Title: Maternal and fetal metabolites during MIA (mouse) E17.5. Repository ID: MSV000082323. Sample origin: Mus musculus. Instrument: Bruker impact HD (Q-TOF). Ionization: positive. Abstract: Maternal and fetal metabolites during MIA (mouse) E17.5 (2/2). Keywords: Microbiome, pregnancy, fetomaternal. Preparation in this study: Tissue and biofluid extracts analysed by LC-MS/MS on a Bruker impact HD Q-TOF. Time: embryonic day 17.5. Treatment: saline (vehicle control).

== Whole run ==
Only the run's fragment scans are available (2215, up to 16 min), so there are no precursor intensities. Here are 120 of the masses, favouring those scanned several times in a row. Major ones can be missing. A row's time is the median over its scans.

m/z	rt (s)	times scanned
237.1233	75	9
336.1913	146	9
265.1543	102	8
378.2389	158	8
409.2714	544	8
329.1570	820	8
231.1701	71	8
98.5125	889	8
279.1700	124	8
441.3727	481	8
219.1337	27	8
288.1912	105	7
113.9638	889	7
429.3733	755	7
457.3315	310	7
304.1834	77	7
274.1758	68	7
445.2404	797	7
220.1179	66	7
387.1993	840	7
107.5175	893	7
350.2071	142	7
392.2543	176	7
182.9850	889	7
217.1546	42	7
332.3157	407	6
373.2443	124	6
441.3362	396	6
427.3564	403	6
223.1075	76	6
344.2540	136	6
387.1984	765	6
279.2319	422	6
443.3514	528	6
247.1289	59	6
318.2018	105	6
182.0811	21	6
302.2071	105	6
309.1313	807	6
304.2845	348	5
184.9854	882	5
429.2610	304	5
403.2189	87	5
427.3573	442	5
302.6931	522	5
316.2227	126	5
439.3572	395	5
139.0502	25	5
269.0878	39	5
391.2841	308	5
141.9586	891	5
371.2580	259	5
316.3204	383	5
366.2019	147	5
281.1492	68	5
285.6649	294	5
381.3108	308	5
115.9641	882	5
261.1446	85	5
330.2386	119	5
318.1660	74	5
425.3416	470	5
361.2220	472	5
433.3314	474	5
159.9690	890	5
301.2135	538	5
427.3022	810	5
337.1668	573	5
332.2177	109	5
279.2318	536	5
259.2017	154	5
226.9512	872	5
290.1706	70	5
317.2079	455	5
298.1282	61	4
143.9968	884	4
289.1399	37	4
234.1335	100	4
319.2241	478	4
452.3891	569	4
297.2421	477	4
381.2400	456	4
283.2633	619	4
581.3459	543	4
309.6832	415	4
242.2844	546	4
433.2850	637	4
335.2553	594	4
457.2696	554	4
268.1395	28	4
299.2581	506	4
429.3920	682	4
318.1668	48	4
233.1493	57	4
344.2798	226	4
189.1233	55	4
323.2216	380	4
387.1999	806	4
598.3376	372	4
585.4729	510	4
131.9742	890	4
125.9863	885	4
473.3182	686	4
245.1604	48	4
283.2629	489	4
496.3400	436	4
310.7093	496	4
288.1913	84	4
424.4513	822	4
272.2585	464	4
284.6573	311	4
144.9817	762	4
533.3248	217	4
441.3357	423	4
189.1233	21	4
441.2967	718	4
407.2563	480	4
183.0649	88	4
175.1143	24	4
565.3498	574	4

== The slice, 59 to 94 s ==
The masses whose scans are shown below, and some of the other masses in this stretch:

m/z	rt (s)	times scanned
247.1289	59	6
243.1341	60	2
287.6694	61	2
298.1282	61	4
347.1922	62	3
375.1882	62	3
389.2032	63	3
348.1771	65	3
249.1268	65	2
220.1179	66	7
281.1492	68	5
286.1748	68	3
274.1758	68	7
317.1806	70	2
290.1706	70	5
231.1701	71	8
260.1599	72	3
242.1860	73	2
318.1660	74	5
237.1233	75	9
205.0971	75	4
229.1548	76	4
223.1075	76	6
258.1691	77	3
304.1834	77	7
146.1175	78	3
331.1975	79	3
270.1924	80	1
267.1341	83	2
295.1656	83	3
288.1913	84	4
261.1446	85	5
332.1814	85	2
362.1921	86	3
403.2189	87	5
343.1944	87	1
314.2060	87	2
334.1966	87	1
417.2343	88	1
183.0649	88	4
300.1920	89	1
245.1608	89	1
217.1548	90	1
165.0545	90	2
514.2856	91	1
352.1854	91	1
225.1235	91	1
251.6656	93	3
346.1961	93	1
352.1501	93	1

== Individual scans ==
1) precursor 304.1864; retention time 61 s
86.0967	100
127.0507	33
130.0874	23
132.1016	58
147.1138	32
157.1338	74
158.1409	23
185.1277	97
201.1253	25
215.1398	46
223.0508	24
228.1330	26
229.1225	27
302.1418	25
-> Best ion formula, uncertain: C13H26N3O5+.
Candidates for C13H25N3O5 [M+H]+, with the chance of each: 10% Ala-Leu-Thr, CC(C)CC(NC(=O)C(C)N)C(=O)NC(C(=O)O)C(C)O | 4% Ala-Ile-Thr, CCC(C)C(NC(=O)C(C)N)C(=O)NC(C(=O)O)C(C)O | 3% Ala-Thr-Leu, CC(C)CC(NC(=O)C(NC(=O)C(C)N)C(C)O)C(=O)O | 83% not listed
Fragment ions: 215.1398 = C10H19N2O3+ (loss of C3H7NO2) | 201.1253 = C12H15N3+• | 185.1277 = C9H17N2O2+ | 157.1338 = C8H17N2O+ | 132.1016 = C6H14NO2+ | 127.0507 = C5H7N2O2+ | 86.0967 = C5H12N+

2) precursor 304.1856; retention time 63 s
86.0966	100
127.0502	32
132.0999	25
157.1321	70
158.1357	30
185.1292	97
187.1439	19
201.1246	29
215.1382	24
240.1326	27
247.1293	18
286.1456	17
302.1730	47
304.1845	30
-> Best ion formula, uncertain: C13H26N3O5+. This spectrum alone may not be enough to confirm it.

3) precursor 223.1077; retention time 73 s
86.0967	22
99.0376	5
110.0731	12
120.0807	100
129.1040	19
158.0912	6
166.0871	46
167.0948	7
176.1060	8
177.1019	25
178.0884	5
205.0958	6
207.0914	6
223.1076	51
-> Best ion formula, uncertain: C11H15N2O3+. Another ion of the same compound would help confirm this.
Fragment ions: 223.1076 = C11H15N2O3+ (precursor) | 177.1019 = C10H13N2O+ (loss of CH2O2) | 166.0871 = C9H12NO2+ (loss of C2H3NO) | 120.0807 = C8H10N+ | 86.0967 = C5H12N+

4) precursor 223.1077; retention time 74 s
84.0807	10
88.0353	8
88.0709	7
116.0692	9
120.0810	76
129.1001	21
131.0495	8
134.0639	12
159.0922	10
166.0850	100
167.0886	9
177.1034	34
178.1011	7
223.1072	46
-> Best ion formula, uncertain: C11H15N2O3+. Another ion of the same compound would help confirm this.

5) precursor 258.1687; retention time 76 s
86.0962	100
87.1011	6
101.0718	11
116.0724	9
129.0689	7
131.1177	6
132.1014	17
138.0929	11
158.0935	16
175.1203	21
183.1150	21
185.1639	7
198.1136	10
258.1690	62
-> Fragments with one fitting formula: 86.0962 C5H12N+. Possible markers: 86.0962 (leucine or isoleucine immonium).

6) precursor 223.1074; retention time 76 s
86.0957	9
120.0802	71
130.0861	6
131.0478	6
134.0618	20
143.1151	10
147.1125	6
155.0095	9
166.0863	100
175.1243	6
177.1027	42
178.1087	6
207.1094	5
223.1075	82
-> Best ion formula, uncertain: C11H15N2O3+. Another ion of the same compound would help confirm this.
Fragment ions: 223.1075 = C11H15N2O3+ (precursor) | 177.1027 = C10H13N2O+ (loss of CH2O2) | 166.0863 = C9H12NO2+ (loss of C2H3NO) | 130.0861 = C6H12NO2+ (loss of C5H3NO) | 120.0802 = C8H10N+ | 86.0957 = C5H12N+

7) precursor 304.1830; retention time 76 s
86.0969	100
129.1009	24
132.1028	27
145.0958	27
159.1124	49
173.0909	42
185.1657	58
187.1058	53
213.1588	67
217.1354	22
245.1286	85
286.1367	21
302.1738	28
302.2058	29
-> Fragments with one fitting formula: 86.0969 C5H12N+. Possible markers: 86.0969 (leucine or isoleucine immonium).

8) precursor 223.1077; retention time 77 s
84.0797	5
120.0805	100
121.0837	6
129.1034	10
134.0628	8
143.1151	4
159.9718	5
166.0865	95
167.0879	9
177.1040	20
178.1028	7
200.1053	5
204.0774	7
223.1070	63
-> Best ion formula, uncertain: C11H15N2O3+. Another ion of the same compound would help confirm this.
Fragment ions: 223.1070 = C11H15N2O3+ (precursor) | 166.0865 = C9H12NO2+ (loss of C2H3NO) | 120.0805 = C8H10N+

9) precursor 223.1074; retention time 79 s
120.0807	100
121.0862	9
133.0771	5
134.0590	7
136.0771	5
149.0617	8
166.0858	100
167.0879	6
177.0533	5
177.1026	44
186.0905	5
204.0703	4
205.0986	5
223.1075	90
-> Composition C11H15N2O3+; not identified further. Another ion of the same compound would help confirm this.
Fragment ions: 223.1075 = C11H15N2O3+ (precursor) | 177.1026 = C10H13N2O+ (loss of CH2O2) | 166.0858 = C9H12NO2+ (loss of C2H3NO) | 134.0590 = C8H8NO+ (loss of C3H7NO2) | 120.0807 = C8H10N+

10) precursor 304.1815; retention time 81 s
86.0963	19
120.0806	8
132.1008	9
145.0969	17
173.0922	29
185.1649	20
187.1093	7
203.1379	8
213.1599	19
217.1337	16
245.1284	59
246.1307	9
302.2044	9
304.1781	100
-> Fragments with one fitting formula: 145.0969 C6H13N2O2+, 120.0806 C8H10N+, 86.0963 C5H12N+. Possible markers: 86.0963 (leucine or isoleucine immonium).

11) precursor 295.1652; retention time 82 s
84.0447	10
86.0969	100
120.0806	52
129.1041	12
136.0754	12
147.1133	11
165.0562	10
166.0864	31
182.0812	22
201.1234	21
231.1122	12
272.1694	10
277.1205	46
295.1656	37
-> [M+H]+ of C15H22N2O4; a weak lead is H-Leu-Tyr-OH, CC(C)CC(N)C(=O)NC(Cc1ccc(O)cc1)C(=O)O or something close to it. Likely class: Carboxylic acids and derivatives.
Candidates for C15H22N2O4 [M+H]+, with the chance of each: 16% H-Leu-Tyr-OH, CC(C)CC(N)C(=O)NC(Cc1ccc(O)cc1)C(=O)O | 5% Ile-Tyr, CCC(C)C(N)C(=O)NC(Cc1ccc(O)cc1)C(=O)O | 79% not listed
Fragment ions: 295.1656 = C15H23N2O4+ (precursor) | 231.1122 = C13H15N2O2+ | 201.1234 = C9H17N2O3+ (loss of C6H6O) | 182.0812 = C9H12NO3+ | 166.0864 = C9H12NO2+ | 147.1133 = C6H15N2O2+ | 136.0754 = C8H10NO+ | 120.0806 = C8H10N+ | 86.0969 = C5H12N+ | 84.0447 = C4H6NO+

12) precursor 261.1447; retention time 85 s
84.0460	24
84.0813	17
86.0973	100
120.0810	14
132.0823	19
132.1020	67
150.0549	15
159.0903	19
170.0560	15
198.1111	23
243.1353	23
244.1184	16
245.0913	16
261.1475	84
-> Precursor loses NH3 to 244.1184, H2O to 243.1353, C5H7NO3 to 132.1020. Fragments with one fitting formula: 132.1020 C6H14NO2+, 84.0813 C5H10N+. Possible markers: 84.0813 (lysine or pipecolate immonium).

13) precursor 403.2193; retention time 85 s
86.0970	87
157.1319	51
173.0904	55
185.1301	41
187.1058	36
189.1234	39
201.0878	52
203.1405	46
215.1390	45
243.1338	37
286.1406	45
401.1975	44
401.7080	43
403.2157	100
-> Fragments with one fitting formula: 86.0970 C5H12N+. Possible markers: 86.0970 (leucine or isoleucine immonium).

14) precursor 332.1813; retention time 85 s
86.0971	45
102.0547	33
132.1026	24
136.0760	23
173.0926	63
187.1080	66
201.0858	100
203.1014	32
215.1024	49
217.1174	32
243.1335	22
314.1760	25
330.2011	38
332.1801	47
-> Best ion formula, uncertain: C14H26N3O6+.
Candidates for C14H25N3O6 [M+H]+, with the chance of each: 13% Glu-Ala-Leu, CC(C)CC(NC(=O)C(C)NC(=O)C(N)CCC(=O)O)C(=O)O | 9% Ala-Glu-Ile, CCC(C)C(NC(=O)C(CCC(=O)O)NC(=O)C(C)N)C(=O)O | 5% Glu-Ala-Ile, CCC(C)C(NC(=O)C(C)NC(=O)C(N)CCC(=O)O)C(=O)O | 73% not listed
Fragment ions: 332.1801 = C14H26N3O6+ (precursor) | 243.1335 = C11H19N2O4+ (loss of C3H7NO2) | 217.1174 = C9H17N2O4+ | 215.1024 = C9H15N2O4+ | 187.1080 = C8H15N2O3+ | 173.0926 = C7H13N2O3+ | 136.0760 = C8H10NO+ | 132.1026 = C6H14NO2+ | 102.0547 = C4H8NO2+ | 86.0971 = C5H12N+

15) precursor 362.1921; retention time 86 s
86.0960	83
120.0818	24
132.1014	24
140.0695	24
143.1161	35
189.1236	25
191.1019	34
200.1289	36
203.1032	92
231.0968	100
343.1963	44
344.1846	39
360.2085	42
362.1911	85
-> Best ion formula, uncertain: C15H28N3O7+.
Candidates for C15H27N3O7 [M+H]+, with the chance of each: 19% Ile-Glu-Thr, CCC(C)C(N)C(=O)NC(CCC(=O)O)C(=O)NC(C(=O)O)C(C)O | 11% Thr-Glu-Ile, CCC(C)C(NC(=O)C(CCC(=O)O)NC(=O)C(N)C(C)O)C(=O)O | 11% Thr-Glu-Leu, CC(C)CC(NC(=O)C(CCC(=O)O)NC(=O)C(N)C(C)O)C(=O)O | 4% Leu-Glu-Thr, CC(C)CC(N)C(=O)NC(CCC(=O)O)C(=O)NC(C(=O)O)C(C)O | 55% not listed
Fragment ions: 362.1911 = C15H28N3O7+ (precursor) | 231.0968 = C9H15N2O5+ | 203.1032 = C8H15N2O4+ | 200.1289 = C10H18NO3+ | 191.1019 = C7H15N2O4+ | 189.1236 = C8H17N2O3+ | 140.0695 = C7H10NO2+ | 132.1014 = C6H14NO2+ | 86.0960 = C5H12N+

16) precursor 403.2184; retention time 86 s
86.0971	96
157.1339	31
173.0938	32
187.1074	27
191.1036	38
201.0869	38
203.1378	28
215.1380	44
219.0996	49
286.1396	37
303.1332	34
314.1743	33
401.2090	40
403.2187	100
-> Fragments with one fitting formula: 157.1339 C8H17N2O+.

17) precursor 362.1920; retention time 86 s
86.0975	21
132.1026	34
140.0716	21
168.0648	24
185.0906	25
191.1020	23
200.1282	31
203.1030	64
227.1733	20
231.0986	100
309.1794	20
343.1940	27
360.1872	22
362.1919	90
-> Best ion formula, uncertain: C15H28N3O7+. This spectrum alone may not be enough to confirm it.

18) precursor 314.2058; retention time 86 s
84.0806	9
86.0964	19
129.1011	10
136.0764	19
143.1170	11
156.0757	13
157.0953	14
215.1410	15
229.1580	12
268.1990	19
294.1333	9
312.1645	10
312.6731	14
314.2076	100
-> Best ion formula, uncertain: C15H28N3O4+. This scan alone may not settle the call.

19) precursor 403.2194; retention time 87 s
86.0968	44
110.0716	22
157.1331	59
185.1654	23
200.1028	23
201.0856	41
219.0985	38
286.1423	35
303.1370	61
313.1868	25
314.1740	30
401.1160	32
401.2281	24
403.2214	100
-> Fragments with one fitting formula: 86.0968 C5H12N+. Possible markers: 86.0968 (leucine or isoleucine immonium).

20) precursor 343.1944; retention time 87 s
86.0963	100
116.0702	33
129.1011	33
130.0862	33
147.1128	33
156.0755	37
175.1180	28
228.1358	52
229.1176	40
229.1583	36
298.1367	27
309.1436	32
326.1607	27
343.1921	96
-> Precursor loses C2H7N to 298.1367. Fragments with one fitting formula: 147.1128 C6H15N2O2+, 130.0862 C6H12NO2+, 116.0702 C5H10NO2+, 86.0963 C5H12N+. Possible markers: 86.0963 (leucine or isoleucine immonium).

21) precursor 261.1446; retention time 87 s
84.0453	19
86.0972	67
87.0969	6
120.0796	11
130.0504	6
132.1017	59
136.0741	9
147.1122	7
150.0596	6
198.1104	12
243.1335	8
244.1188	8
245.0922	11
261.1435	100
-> [M+H]+ of C11H20N2O5; a weak lead is gamma-Glutamylleucine, CC(C)CC(NC(=O)CCC(N)C(=O)O)C(=O)O or something close to it. Likely class: Carboxylic acids and derivatives.
Candidates for C11H20N2O5 [M+H]+, with the chance of each: 42% gamma-Glutamylleucine, CC(C)CC(NC(=O)CCC(N)C(=O)O)C(=O)O | 23% gamma-Glu-Ile, CCC(C)C(NC(=O)CCC(N)C(=O)O)C(=O)O | 5% Glu-Leu, CC(C)CC(NC(=O)C(N)CCC(=O)O)C(=O)O | 4% 2-[[(4S)-4-amino-4-carboxybutanoyl]amino]hexanoic acid, CCCCC(NC(=O)CCC(N)C(=O)O)C(=O)O | 26% not listed
Fragment ions: 261.1435 = C11H21N2O5+ (precursor) | 244.1188 = C11H18NO5+ (loss of NH3) | 243.1335 = C11H19N2O4+ (loss of H2O) | 147.1122 = C6H15N2O2+ | 132.1017 = C6H14NO2+ | 130.0504 = C5H8NO3+ | 86.0972 = C5H12N+ | 84.0453 = C4H6NO+

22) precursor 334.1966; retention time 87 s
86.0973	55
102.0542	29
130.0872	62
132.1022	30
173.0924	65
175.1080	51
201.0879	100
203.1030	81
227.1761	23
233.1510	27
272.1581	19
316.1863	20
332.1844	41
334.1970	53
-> Likely formula C14H27N3O6 ([M+H]+, ion C14H28N3O6+).
Fragment ions: 334.1970 = C14H28N3O6+ (precursor) | 316.1863 = C14H26N3O5+ (loss of H2O) | 227.1761 = C12H23N2O2+ | 203.1030 = C8H15N2O4+ | 175.1080 = C7H15N2O3+ | 173.0924 = C7H13N2O3+ | 132.1022 = C6H14NO2+ | 102.0542 = C4H8NO2+ | 86.0973 = C5H12N+

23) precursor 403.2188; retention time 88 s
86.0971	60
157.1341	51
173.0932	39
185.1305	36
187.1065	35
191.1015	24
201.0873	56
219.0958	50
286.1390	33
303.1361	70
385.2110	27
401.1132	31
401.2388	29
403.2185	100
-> Best ion formula, uncertain: C17H31N4O7+. This spectrum alone may not be enough to confirm it.

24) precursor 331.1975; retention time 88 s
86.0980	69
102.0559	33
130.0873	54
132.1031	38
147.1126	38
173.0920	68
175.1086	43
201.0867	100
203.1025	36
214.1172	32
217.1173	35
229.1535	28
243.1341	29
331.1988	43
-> Best ion formula, uncertain: C14H27N4O5+.
Fragment ions: 331.1988 = C14H27N4O5+ (precursor) | 243.1341 = C11H19N2O4+ (loss of C3H8N2O) | 217.1173 = C9H17N2O4+ | 203.1025 = C8H15N2O4+ | 201.0867 = C8H13N2O4+ | 173.0920 = C7H13N2O3+ | 147.1126 = C6H15N2O2+ | 102.0559 = C4H8NO2+

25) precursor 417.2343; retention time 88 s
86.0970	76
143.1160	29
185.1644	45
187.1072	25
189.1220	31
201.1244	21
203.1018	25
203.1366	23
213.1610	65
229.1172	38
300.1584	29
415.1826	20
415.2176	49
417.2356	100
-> Fragments with one fitting formula: 86.0970 C5H12N+. Possible markers: 86.0970 (leucine or isoleucine immonium).

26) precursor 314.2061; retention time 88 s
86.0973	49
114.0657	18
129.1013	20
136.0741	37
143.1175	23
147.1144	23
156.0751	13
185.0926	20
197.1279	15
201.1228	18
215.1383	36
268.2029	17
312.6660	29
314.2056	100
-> Best ion formula, uncertain: C15H28N3O4+. This scan alone may not settle the call.
Fragment ions: 314.2056 = C15H28N3O4+ (precursor) | 268.2029 = C14H26N3O2+ (loss of CH2O2) | 215.1383 = C10H19N2O3+ (loss of C5H9NO) | 201.1228 = C9H17N2O3+ | 197.1279 = C10H17N2O2+ | 185.0926 = C8H13N2O3+ | 143.1175 = C7H15N2O+ | 129.1013 = C6H13N2O+ | 114.0657 = C4H8N3O+ | 86.0973 = C5H12N+

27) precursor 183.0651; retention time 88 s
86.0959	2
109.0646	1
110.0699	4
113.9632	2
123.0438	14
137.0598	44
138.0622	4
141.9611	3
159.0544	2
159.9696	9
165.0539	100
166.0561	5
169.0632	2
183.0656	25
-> [M+H]+ of C9H10O4; best candidate, uncertain: 3,5-Dihydroxyphenylpropionoic acid, O=C(O)CCc1cc(O)cc(O)c1.
Candidates for C9H10O4 [M+H]+, with the chance of each: 61% 3,5-Dihydroxyphenylpropionoic acid, O=C(O)CCc1cc(O)cc(O)c1 | 39% not listed
Fragment ions: 183.0656 = C9H11O4+ (precursor) | 165.0539 = C9H9O3+ (loss of H2O) | 137.0598 = C8H9O2+ (loss of CH2O2) | 123.0438 = C7H7O2+ (loss of C2H4O2)

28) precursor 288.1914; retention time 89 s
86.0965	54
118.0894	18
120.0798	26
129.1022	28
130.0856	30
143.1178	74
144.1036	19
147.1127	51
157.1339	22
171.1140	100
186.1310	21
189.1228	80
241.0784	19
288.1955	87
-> Fragments with one fitting formula: 157.1339 C8H17N2O+, 147.1127 C6H15N2O2+, 143.1178 C7H15N2O+, 129.1022 C6H13N2O+, 86.0965 C5H12N+. Possible markers: 86.0965 (leucine or isoleucine immonium).

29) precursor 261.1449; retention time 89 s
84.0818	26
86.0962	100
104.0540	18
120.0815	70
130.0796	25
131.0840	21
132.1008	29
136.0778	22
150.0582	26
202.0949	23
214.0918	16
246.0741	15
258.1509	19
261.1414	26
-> Composition C11H21N2O5+; not identified further. This scan alone may not settle the call.

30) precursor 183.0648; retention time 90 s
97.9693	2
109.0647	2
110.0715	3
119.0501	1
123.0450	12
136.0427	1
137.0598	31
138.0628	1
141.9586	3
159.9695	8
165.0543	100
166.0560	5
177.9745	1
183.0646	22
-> Best ion formula, uncertain: C9H11O4+. Another ion of the same compound would help confirm this.
Fragment ions: 183.0646 = C9H11O4+ (precursor) | 165.0543 = C9H9O3+ (loss of H2O) | 137.0598 = C8H9O2+ (loss of CH2O2)

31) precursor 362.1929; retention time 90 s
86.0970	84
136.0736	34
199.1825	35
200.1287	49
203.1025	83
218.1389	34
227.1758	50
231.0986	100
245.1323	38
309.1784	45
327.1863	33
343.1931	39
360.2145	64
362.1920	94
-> Fragments with one fitting formula: 86.0970 C5H12N+. Possible markers: 86.0970 (leucine or isoleucine immonium).

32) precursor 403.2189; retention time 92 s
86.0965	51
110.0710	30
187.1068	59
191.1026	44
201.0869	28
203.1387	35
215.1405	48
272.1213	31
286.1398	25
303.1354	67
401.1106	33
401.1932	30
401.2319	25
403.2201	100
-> Fragments with one fitting formula: 110.0710 C5H8N3+, 86.0965 C5H12N+. Possible markers: 110.0710 (histidine immonium), 86.0965 (leucine or isoleucine immonium).

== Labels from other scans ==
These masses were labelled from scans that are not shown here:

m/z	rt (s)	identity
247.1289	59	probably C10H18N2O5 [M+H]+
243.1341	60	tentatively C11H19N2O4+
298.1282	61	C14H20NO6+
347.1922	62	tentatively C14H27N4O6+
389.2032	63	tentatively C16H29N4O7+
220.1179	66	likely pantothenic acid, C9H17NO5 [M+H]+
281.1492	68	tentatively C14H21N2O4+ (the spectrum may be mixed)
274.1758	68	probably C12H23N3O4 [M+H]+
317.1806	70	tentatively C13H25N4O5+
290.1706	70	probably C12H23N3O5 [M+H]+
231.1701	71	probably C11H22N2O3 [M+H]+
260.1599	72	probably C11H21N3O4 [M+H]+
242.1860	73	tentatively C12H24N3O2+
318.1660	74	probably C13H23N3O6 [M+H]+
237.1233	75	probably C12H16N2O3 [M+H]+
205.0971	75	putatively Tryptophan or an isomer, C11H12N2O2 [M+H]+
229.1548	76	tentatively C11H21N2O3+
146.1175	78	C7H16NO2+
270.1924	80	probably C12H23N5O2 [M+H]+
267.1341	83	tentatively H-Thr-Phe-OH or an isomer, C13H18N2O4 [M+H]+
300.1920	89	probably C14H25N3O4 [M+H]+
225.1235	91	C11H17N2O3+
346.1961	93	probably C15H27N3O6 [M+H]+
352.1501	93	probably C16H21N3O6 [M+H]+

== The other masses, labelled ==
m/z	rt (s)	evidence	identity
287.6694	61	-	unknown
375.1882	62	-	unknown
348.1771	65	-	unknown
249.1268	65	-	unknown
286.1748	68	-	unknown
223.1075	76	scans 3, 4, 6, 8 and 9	tentatively C11H15N2O3+
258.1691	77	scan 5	unknown
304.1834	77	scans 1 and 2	tentatively C13H26N3O5+
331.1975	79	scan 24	tentatively C14H27N4O5+
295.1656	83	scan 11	tentatively H-Leu-Tyr-OH or an isomer, C15H22N2O4 [M+H]+
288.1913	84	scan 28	unknown
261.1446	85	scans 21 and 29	tentatively gamma-Glutamylleucine or an isomer, C11H20N2O5 [M+H]+
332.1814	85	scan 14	tentatively C14H26N3O6+
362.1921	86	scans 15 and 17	tentatively C15H28N3O7+
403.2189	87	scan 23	tentatively C17H31N4O7+
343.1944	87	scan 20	unknown
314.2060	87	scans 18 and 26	tentatively C15H28N3O4+
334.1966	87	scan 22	probably C14H27N3O6 [M+H]+
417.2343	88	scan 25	unknown
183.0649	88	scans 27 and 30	tentatively 3,5-Dihydroxyphenylpropionoic acid, C9H10O4 [M+H]+
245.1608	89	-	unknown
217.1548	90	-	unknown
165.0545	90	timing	probably [M+H-H2O]+ of the molecule that gives 183.0649 (tentatively 3,5-Dihydroxyphenylpropionoic acid)
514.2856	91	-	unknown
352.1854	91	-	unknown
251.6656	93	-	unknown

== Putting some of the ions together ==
- At 88 s, 2 masses probably come from one molecule, tentatively 3,5-Dihydroxyphenylpropionoic acid (C9H10O4): 183.0649 [M+H]+ and 165.0545 [M+H-H2O]+.